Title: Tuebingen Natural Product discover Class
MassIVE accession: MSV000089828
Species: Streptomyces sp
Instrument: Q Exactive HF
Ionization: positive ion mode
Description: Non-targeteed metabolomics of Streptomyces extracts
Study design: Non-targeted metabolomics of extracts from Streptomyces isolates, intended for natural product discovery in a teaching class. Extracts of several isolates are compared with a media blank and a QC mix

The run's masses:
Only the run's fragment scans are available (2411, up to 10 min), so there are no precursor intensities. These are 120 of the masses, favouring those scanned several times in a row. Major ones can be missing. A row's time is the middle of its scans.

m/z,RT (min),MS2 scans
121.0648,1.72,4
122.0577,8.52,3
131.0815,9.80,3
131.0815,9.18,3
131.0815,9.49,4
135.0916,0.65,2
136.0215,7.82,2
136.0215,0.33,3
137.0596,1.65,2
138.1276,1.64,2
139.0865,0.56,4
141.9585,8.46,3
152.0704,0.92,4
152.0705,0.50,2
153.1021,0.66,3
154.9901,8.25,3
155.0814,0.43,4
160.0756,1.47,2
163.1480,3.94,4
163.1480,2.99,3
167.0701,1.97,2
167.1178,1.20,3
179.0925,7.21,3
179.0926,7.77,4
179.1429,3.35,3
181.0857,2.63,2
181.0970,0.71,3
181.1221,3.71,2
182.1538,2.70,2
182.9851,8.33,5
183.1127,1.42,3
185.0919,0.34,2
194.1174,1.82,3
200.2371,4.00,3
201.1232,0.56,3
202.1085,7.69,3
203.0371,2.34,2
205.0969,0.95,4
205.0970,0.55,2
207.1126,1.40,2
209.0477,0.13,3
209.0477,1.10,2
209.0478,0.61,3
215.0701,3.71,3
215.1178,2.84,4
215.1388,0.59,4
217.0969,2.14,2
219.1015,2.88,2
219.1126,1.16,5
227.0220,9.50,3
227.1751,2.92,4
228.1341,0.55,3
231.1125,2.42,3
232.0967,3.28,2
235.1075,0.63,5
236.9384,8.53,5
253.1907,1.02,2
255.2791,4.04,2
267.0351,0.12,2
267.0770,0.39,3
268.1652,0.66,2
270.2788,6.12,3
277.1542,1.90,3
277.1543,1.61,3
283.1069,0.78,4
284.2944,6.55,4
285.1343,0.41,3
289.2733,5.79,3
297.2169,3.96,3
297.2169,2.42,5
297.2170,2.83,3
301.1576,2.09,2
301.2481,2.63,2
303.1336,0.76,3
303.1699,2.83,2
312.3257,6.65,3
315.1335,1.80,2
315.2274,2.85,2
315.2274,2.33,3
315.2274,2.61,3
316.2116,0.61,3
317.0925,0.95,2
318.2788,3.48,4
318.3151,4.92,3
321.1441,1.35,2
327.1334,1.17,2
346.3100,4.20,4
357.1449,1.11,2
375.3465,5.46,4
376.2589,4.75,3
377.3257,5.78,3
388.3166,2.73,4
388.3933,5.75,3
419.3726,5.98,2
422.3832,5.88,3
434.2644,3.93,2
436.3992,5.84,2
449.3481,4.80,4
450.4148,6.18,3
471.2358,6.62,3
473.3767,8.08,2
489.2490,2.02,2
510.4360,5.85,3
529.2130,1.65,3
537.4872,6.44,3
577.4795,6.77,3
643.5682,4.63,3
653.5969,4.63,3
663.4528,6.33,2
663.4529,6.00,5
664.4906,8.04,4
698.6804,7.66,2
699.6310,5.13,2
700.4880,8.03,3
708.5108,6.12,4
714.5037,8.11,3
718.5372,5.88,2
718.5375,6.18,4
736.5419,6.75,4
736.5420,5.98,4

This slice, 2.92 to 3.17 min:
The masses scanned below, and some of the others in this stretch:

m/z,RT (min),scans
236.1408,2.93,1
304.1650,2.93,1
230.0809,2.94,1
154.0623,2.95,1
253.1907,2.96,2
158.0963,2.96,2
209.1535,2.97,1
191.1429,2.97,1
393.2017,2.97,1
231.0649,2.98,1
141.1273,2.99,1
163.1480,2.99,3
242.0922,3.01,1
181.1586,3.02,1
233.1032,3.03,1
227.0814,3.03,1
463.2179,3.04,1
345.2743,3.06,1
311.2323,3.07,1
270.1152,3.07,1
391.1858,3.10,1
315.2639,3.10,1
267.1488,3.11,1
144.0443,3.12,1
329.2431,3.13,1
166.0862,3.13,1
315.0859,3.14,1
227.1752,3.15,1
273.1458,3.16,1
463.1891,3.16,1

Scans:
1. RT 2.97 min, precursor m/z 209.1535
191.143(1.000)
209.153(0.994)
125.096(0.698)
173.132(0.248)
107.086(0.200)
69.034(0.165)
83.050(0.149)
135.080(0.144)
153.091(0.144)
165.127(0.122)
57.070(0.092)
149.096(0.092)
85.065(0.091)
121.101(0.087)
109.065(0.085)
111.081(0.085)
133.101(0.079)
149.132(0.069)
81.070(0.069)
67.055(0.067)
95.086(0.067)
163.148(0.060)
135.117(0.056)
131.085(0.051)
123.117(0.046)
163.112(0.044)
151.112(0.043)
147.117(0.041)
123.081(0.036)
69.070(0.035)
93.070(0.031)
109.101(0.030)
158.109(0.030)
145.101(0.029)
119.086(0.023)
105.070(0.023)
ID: Ion formula C13H21O2+; adduct and structure open.
Peaks:
- m/z 209.153 precursor
- m/z 191.143 C13H19O+ (loss of H2O)
- m/z 173.132 C13H17+ (loss of 2 H2O)
- m/z 165.127 C11H17O+ (loss of C2H4O)
- m/z 163.148 C12H19+ (loss of CH2O2)
- m/z 163.112 C11H15O+ (loss of C2H6O)
- m/z 153.091 C9H13O2+ (loss of C4H8)
- m/z 151.112 C10H15O+ (loss of C3H6O)
- m/z 149.132 C11H17+ (loss of C2H4O2)
- m/z 149.096 C10H13O+ (loss of C3H8O)
- m/z 147.117 C11H15+ (loss of C2H6O2)
- m/z 135.117 C10H15+ (loss of C3H6O2)
- m/z 135.080 C9H11O+ (loss of C4H10O)
- m/z 133.101 C10H13+ (loss of C3H8O2)
- m/z 131.085 C10H11+
- m/z 125.096 C8H13O+ (loss of C5H8O)
- m/z 123.117 C9H15+ (loss of C4H6O2)
- m/z 121.101 C9H13+ (loss of C4H8O2)
- m/z 111.081 C7H11O+ (loss of C6H10O)
- m/z 109.065 C7H9O+
- m/z 107.086 C8H11+
- m/z 95.086 C7H11+
- m/z 85.065 C5H9O+
- m/z 83.050 C5H7O+
- m/z 81.070 C6H9+
- m/z 69.034 C4H5O+
- m/z 67.055 C5H7+
- m/z 57.070 C4H9+

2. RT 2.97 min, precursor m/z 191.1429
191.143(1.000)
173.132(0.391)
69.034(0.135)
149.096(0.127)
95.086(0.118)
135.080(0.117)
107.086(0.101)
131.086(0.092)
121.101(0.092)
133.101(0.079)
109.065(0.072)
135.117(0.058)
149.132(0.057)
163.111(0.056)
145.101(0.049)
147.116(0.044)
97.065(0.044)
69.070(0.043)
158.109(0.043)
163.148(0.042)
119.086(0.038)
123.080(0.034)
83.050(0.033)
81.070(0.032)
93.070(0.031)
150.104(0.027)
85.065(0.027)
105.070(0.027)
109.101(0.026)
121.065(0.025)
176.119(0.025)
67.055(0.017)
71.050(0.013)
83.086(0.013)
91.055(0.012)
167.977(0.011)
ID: C13H19O+; most likely C13H18O as [M+H]+. No structure assigned.
Peaks:
- m/z 191.143 precursor
- m/z 173.132 C13H17+ (loss of H2O)
- m/z 163.148 C12H19+ (loss of CO)
- m/z 163.111 C11H15O+ (loss of C2H4)
- m/z 158.109 C12H14+•
- m/z 149.132 C11H17+ (loss of C2H2O)
- m/z 149.096 C10H13O+ (loss of C3H6)
- m/z 147.116 C11H15+ (loss of C2H4O)
- m/z 145.101 C11H13+ (loss of C2H6O)
- m/z 135.117 C10H15+ (loss of C3H4O)
- m/z 135.080 C9H11O+ (loss of C4H8)
- m/z 133.101 C10H13+ (loss of C3H6O)
- m/z 131.086 C10H11+ (loss of C3H8O)
- m/z 123.080 C8H11O+ (loss of C5H8)
- m/z 121.101 C9H13+ (loss of C4H6O)
- m/z 121.065 C8H9O+ (loss of C5H10)
- m/z 119.086 C9H11+ (loss of C4H8O)
- m/z 109.101 C8H13+ (loss of C5H6O)
- m/z 109.065 C7H9O+ (loss of C6H10)
- m/z 107.086 C8H11+ (loss of C5H8O)
- m/z 105.070 C8H9+ (loss of C5H10O)
- m/z 97.065 C6H9O+ (loss of C7H10)
- m/z 95.086 C7H11+ (loss of C6H8O)
- m/z 93.070 C7H9+ (loss of C6H10O)
- m/z 85.065 C5H9O+
- m/z 83.050 C5H7O+
- m/z 81.070 C6H9+
- m/z 69.070 C5H9+
- m/z 69.034 C4H5O+
- m/z 67.055 C5H7+
Ranked candidates for C13H18O [M+H]+:
- Damascenone, CC=CC(=O)C1=C(C)C=CCC1(C)C 18%
- 4-[(E)-but-2-enylidene]-3,5,5-trimethylcyclohex-2-en-1-one, CC=CC=C1C(C)=CC(=O)CC1(C)C 14%
- 4,8,8a-trimethyl-1,4a,5,6-tetrahydronaphthalen-2-one, CC1=CC(=O)CC2(C)C(C)=CCCC12 5%
- not listed 63%

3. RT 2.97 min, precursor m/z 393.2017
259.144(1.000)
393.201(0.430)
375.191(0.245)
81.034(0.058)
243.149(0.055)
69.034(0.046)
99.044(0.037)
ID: C20H29N2O6+; most likely C20H28N2O6 as [M+H]+. No structure assigned.
Peaks:
- m/z 393.201 precursor
- m/z 375.191 C20H27N2O5+ (loss of H2O)
- m/z 259.144 C15H19N2O2+
- m/z 243.149 C15H19N2O+
- m/z 81.034 C5H5O+
- m/z 69.034 C4H5O+
Ranked candidates for C20H28N2O6 [M+H]+:
- Hunanamycin A, Cc1cc2c3c(c1C)C(C)(C)CCn3c(=O)c(=O)n2CC(O)C(O)C(O)CO 49%
- Cc1cc2nc(OCC(O)C(O)C(O)CO)c(=O)n3c2c(c1C)C(C)(C)CC3 17%
- not listed 34%

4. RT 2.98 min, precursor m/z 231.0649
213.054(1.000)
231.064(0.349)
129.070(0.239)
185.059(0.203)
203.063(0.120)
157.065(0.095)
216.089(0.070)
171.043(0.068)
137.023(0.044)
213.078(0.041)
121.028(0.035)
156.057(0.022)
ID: C13H11O4+; most likely C13H10O4 as [M+H]+. No structure assigned.
Peaks:
- m/z 231.064 precursor
- m/z 213.054 C13H9O3+ (loss of H2O)
- m/z 185.059 C12H9O2+ (loss of CH2O2)
- m/z 171.043 C11H7O2+ (loss of C2H4O2)
- m/z 157.065 C11H9O+ (loss of C2H2O3)
- m/z 137.023 C7H5O3+ (loss of C6H6O)
- m/z 129.070 C10H9+
Ranked candidates for C13H10O4 [M+H]+:
- 5-OH-3-methylnaphtho[2-3-c]furan-4,9-dione, Cc1occ2c1C(=O)C1C(O)=CC=CC1C2=O 9%
- Nocardione A, CC1CC2=C(O1)c1cccc(O)c1C(=O)C2=O 3%
- not listed 88%

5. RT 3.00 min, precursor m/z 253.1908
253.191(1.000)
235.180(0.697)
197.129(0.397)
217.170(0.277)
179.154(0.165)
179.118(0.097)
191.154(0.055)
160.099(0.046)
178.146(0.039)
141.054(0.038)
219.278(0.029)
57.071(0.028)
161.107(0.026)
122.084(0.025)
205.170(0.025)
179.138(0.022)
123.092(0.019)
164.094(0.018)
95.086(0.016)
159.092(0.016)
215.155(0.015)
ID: C14H25N2O2+; most likely C14H24N2O2 as [M+H]+. No structure assigned.
Peaks:
- m/z 253.191 precursor
- m/z 235.180 C14H23N2O+ (loss of H2O)
- m/z 217.170 C14H21N2+ (loss of 2 H2O)
- m/z 197.129 C10H17N2O2+ (loss of C4H8)
- m/z 191.154 C12H19N2+ (loss of C2H6O2)
- m/z 179.154 C11H19N2+ (loss of C3H6O2)
- m/z 179.118 C10H15N2O+ (loss of C4H10O)

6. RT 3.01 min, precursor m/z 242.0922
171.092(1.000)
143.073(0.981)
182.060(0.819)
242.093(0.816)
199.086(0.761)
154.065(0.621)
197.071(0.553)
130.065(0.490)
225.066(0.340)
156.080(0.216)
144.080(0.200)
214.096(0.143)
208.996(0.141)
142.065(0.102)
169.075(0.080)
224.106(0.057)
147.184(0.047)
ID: C13H12N3O2+; most likely C13H11N3O2 as [M+H]+. No structure assigned.
Peaks:
- m/z 242.093 precursor
- m/z 225.066 C13H9N2O2+ (loss of NH3)
- m/z 199.086 C12H11N2O+ (loss of HNCO)
- m/z 197.071 C12H9N2O+ (loss of CH3NO)
- m/z 182.060 C12H8NO+ (loss of CH4N2O)
- m/z 171.092 C11H11N2+ (loss of C2HNO2)
- m/z 156.080 C11H10N+ (loss of C2H2N2O2)
- m/z 154.065 C11H8N+ (loss of C2H4N2O2)
- m/z 144.080 C10H10N+ (loss of C3H2N2O2)
- m/z 143.073 C10H9N+•
- m/z 142.065 C10H8N+
- m/z 130.065 C9H8N+
Ranked candidates for C13H11N3O2 [M+H]+:
- O=C1NC(=O)N2Cc3[nH]c4ccccc4c3CC12 47%
- not listed 53%

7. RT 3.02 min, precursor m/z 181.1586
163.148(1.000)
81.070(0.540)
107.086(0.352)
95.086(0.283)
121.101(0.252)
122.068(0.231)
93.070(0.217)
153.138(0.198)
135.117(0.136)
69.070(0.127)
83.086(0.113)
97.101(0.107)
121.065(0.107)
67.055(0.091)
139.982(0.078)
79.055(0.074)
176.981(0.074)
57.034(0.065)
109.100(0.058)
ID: Ion formula C12H21O+; adduct and structure open.
Peaks:
- m/z 163.148 C12H19+ (loss of H2O)
- m/z 135.117 C10H15+ (loss of C2H6O)
- m/z 121.101 C9H13+ (loss of C3H8O)
- m/z 109.100 C8H13+ (loss of C4H8O)
- m/z 107.086 C8H11+ (loss of C4H10O)
- m/z 97.101 C7H13+ (loss of C5H8O)
- m/z 95.086 C7H11+ (loss of C5H10O)
- m/z 93.070 C7H9+ (loss of C5H12O)
- m/z 83.086 C6H11+ (loss of C6H10O)
- m/z 81.070 C6H9+
- m/z 79.055 C6H7+
- m/z 69.070 C5H9+
- m/z 67.055 C5H7+
- m/z 57.034 C3H5O+

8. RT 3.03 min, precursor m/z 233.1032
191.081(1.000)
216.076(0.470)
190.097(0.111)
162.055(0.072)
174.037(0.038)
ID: C11H13N4O2+; most likely C11H12N4O2 as [M+H]+. No structure assigned.
Peaks:
- m/z 216.076 C11H10N3O2+ (loss of NH3)
- m/z 191.081 C10H11N2O2+ (loss of CH2N2)
- m/z 190.097 C10H12N3O+ (loss of HNCO)
- m/z 162.055 C9H8NO2+ (loss of C2H5N3)

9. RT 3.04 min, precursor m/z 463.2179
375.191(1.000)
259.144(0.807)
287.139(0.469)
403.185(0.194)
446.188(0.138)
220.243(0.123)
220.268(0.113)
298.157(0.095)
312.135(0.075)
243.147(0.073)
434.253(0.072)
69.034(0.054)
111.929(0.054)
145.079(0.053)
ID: Ion formula C22H31N4O7+; adduct and structure open.
Peaks:
- m/z 375.191 C20H27N2O5+ (loss of C2H4N2O2)
- m/z 312.135 C17H18N3O3+
- m/z 287.139 C16H19N2O3+
- m/z 259.144 C15H19N2O2+
- m/z 69.034 C4H5O+

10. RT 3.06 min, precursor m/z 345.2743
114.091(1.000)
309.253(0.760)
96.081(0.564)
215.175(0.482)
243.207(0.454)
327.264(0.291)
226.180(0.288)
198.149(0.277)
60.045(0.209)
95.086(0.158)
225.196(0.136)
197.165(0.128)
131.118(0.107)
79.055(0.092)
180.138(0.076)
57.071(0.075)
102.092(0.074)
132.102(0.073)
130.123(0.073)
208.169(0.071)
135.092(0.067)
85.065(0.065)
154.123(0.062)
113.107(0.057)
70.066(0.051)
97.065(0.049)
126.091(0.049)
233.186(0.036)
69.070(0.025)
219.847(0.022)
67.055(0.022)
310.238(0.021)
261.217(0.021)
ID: C18H37N2O4+; most likely C18H36N2O4 as [M+H]+. No structure assigned.
Peaks:
- m/z 327.264 C18H35N2O3+ (loss of H2O)
- m/z 309.253 C18H33N2O2+ (loss of 2 H2O)
- m/z 243.207 C13H27N2O2+
- m/z 226.180 C13H24NO2+
- m/z 225.196 C13H25N2O+
- m/z 215.175 C11H23N2O2+
- m/z 198.149 C11H20NO2+
- m/z 197.165 C11H21N2O+
- m/z 180.138 C11H18NO+
- m/z 154.123 C9H16NO+
- m/z 135.092 C8H11N2+
- m/z 132.102 C6H14NO2+
- m/z 131.118 C6H15N2O+
- m/z 130.123 C7H16NO+
- m/z 126.091 C7H12NO+
- m/z 114.091 C6H12NO+
- m/z 113.107 C6H13N2+
- m/z 102.092 C5H12NO+
- m/z 97.065 C6H9O+
- m/z 96.081 C6H10N+
- m/z 95.086 C7H11+
- m/z 85.065 C5H9O+
- m/z 79.055 C6H7+
- m/z 70.066 C4H8N+
- m/z 60.045 C2H6NO+
- m/z 57.071 C4H9+

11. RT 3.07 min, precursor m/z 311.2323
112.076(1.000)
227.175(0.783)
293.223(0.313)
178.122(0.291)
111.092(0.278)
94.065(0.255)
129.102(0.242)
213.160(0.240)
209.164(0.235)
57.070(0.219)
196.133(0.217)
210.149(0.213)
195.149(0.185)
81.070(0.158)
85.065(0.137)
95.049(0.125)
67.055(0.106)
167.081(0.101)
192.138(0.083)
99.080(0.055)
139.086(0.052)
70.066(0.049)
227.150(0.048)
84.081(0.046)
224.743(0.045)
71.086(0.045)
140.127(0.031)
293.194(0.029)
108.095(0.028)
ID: Ion formula C17H31N2O3+; adduct and structure open.
Peaks:
- m/z 293.223 C17H29N2O2+ (loss of H2O)
- m/z 227.175 C12H23N2O2+ (loss of C5H8O)
- m/z 213.160 C11H21N2O2+ (loss of C6H10O)
- m/z 210.149 C12H20NO2+
- m/z 209.164 C12H21N2O+
- m/z 196.133 C11H18NO2+
- m/z 195.149 C11H19N2O+
- m/z 192.138 C12H18NO+
- m/z 178.122 C11H16NO+
- m/z 167.081 C8H11N2O2+
- m/z 139.086 C7H11N2O+
- m/z 129.102 C6H13N2O+
- m/z 112.076 C6H10NO+
- m/z 111.092 C6H11N2+
- m/z 99.080 C6H11O+
- m/z 95.049 C6H7O+
- m/z 94.065 C6H8N+
- m/z 85.065 C5H9O+
- m/z 84.081 C5H10N+
- m/z 81.070 C6H9+
- m/z 71.086 C5H11+
- m/z 70.066 C4H8N+
- m/z 67.055 C5H7+
- m/z 57.070 C4H9+

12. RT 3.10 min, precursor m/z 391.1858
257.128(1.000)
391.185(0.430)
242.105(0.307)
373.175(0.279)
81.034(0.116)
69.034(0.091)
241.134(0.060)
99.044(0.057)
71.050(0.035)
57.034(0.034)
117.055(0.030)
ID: C20H27N2O6+; most likely C20H26N2O6 as [M+H]+. No structure assigned.
Peaks:
- m/z 391.185 precursor
- m/z 373.175 C20H25N2O5+ (loss of H2O)
- m/z 257.128 C15H17N2O2+
- m/z 242.105 C14H14N2O2+•
- m/z 241.134 C15H17N2O+
- m/z 99.044 C5H7O2+
- m/z 81.034 C5H5O+
- m/z 69.034 C4H5O+

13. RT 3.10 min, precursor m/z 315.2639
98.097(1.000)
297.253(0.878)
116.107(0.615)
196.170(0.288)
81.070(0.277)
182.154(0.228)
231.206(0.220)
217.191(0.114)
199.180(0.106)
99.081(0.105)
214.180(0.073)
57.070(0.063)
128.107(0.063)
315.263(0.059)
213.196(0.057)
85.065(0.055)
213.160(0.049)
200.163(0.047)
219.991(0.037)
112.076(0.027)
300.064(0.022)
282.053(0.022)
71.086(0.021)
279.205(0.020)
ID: C17H35N2O3+; most likely C17H34N2O3 as [M+H]+. No structure assigned.
Peaks:
- m/z 315.263 precursor
- m/z 297.253 C17H33N2O2+ (loss of H2O)
- m/z 231.206 C12H27N2O2+ (loss of C5H8O)
- m/z 217.191 C11H25N2O2+ (loss of C6H10O)
- m/z 214.180 C12H24NO2+
- m/z 213.196 C12H25N2O+
- m/z 213.160 C11H21N2O2+
- m/z 199.180 C11H23N2O+
- m/z 196.170 C12H22NO+
- m/z 182.154 C11H20NO+
- m/z 128.107 C7H14NO+
- m/z 116.107 C6H14NO+
- m/z 99.081 C6H11O+
- m/z 98.097 C6H12N+
- m/z 85.065 C5H9O+
- m/z 81.070 C6H9+
- m/z 57.070 C4H9+

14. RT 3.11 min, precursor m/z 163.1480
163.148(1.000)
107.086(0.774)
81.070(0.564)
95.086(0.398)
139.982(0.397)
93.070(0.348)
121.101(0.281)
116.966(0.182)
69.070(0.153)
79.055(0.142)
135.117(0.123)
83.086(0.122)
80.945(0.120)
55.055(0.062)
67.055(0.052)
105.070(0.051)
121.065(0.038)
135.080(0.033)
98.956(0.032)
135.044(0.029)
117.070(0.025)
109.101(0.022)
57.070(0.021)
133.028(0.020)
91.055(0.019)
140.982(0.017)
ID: Ion formula C12H19+; adduct and structure open.
Peaks:
- m/z 163.148 precursor
- m/z 135.117 C10H15+ (loss of C2H4)
- m/z 121.101 C9H13+ (loss of C3H6)
- m/z 107.086 C8H11+ (loss of C4H8)
- m/z 105.070 C8H9+ (loss of C4H10)
- m/z 95.086 C7H11+ (loss of C5H8)
- m/z 93.070 C7H9+ (loss of C5H10)
- m/z 83.086 C6H11+ (loss of C6H8)
- m/z 81.070 C6H9+ (loss of C6H10)
- m/z 79.055 C6H7+ (loss of C6H12)
- m/z 69.070 C5H9+ (loss of C7H10)
- m/z 67.055 C5H7+ (loss of C7H12)
- m/z 55.055 C4H7+

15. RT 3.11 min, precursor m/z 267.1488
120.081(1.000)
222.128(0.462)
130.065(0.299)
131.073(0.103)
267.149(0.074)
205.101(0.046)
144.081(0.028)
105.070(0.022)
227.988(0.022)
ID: Ion formula C17H19N2O+; adduct and structure open.
Peaks:
- m/z 267.149 precursor
- m/z 222.128 C16H16N+ (loss of CH3NO)
- m/z 205.101 C16H13+ (loss of CH6N2O)
- m/z 131.073 C9H9N+•
- m/z 130.065 C9H8N+
- m/z 120.081 C8H10N+

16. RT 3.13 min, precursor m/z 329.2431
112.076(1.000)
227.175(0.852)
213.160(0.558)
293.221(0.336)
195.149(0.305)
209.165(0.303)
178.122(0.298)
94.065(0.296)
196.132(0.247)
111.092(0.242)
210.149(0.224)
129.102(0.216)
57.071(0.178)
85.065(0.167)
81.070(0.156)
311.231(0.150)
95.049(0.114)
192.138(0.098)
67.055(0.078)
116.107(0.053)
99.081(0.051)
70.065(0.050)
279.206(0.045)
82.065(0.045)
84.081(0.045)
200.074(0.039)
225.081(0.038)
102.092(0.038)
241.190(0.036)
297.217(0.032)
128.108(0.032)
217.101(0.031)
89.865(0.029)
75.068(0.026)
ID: C17H33N2O4+; most likely C17H32N2O4 as [M+H]+. No structure assigned.
Peaks:
- m/z 227.175 C12H23N2O2+
- m/z 213.160 C11H21N2O2+
- m/z 210.149 C12H20NO2+
- m/z 209.165 C12H21N2O+
- m/z 196.132 C11H18NO2+
- m/z 195.149 C11H19N2O+
- m/z 178.122 C11H16NO+
- m/z 129.102 C6H13N2O+
- m/z 116.107 C6H14NO+
- m/z 112.076 C6H10NO+
- m/z 111.092 C6H11N2+
- m/z 99.081 C6H11O+
- m/z 95.049 C6H7O+
- m/z 94.065 C6H8N+
- m/z 85.065 C5H9O+
- m/z 84.081 C5H10N+
- m/z 82.065 C5H8N+
- m/z 81.070 C6H9+
- m/z 70.065 C4H8N+
- m/z 67.055 C5H7+
- m/z 57.071 C4H9+

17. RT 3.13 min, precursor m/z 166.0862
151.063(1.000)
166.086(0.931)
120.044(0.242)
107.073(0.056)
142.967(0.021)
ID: C9H12NO2+; most likely C9H11NO2 as [M+H]+. No structure assigned. Likely class: Benzene and substituted derivatives.
Peaks:
- m/z 166.086 precursor
- m/z 151.063 C8H9NO2+•
- m/z 120.044 C7H6NO+ (loss of C2H6O)
Ranked candidates for C9H11NO2 [M+H]+:
- methyl 4-(methylamino)benzoate, CNc1ccc(C(=O)OC)cc1 48%
- 4-(Dimethylamino)benzoic acid, CN(C)c1ccc(C(=O)O)cc1 8%
- not listed 44%

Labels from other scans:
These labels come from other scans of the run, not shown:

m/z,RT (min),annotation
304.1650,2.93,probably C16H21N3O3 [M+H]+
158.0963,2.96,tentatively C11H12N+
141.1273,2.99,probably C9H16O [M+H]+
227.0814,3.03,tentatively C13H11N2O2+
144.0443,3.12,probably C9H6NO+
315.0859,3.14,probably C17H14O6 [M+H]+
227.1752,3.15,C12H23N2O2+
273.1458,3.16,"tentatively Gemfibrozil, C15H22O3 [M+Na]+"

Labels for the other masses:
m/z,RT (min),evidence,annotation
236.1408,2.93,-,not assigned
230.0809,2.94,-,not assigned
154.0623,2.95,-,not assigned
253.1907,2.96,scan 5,probably C14H24N2O2 [M+H]+
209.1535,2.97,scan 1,C13H21O2+
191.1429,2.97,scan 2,probably C13H18O [M+H]+
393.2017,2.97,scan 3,probably C20H28N2O6 [M+H]+
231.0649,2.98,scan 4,probably C13H10O4 [M+H]+
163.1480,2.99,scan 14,C12H19+
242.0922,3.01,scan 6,probably C13H11N3O2 [M+H]+
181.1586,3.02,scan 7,C12H21O+
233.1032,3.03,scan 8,probably C11H12N4O2 [M+H]+
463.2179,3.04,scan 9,C22H31N4O7+
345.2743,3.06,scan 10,probably C18H36N2O4 [M+H]+
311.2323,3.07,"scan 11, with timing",probably [M+H-H2O]+ of the molecule that gives 329.2431 (C17H32N2O4)
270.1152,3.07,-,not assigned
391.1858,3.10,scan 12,probably C20H26N2O6 [M+H]+
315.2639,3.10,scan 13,probably C17H34N2O3 [M+H]+
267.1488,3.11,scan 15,C17H19N2O+
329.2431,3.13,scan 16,probably C17H32N2O4 [M+H]+
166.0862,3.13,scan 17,probably C9H11NO2 [M+H]+
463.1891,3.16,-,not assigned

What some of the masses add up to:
- At 3.13 min, 2 masses probably come from one molecule, C17H32N2O4: 329.2431 [M+H]+ and 311.2323 [M+H-H2O]+.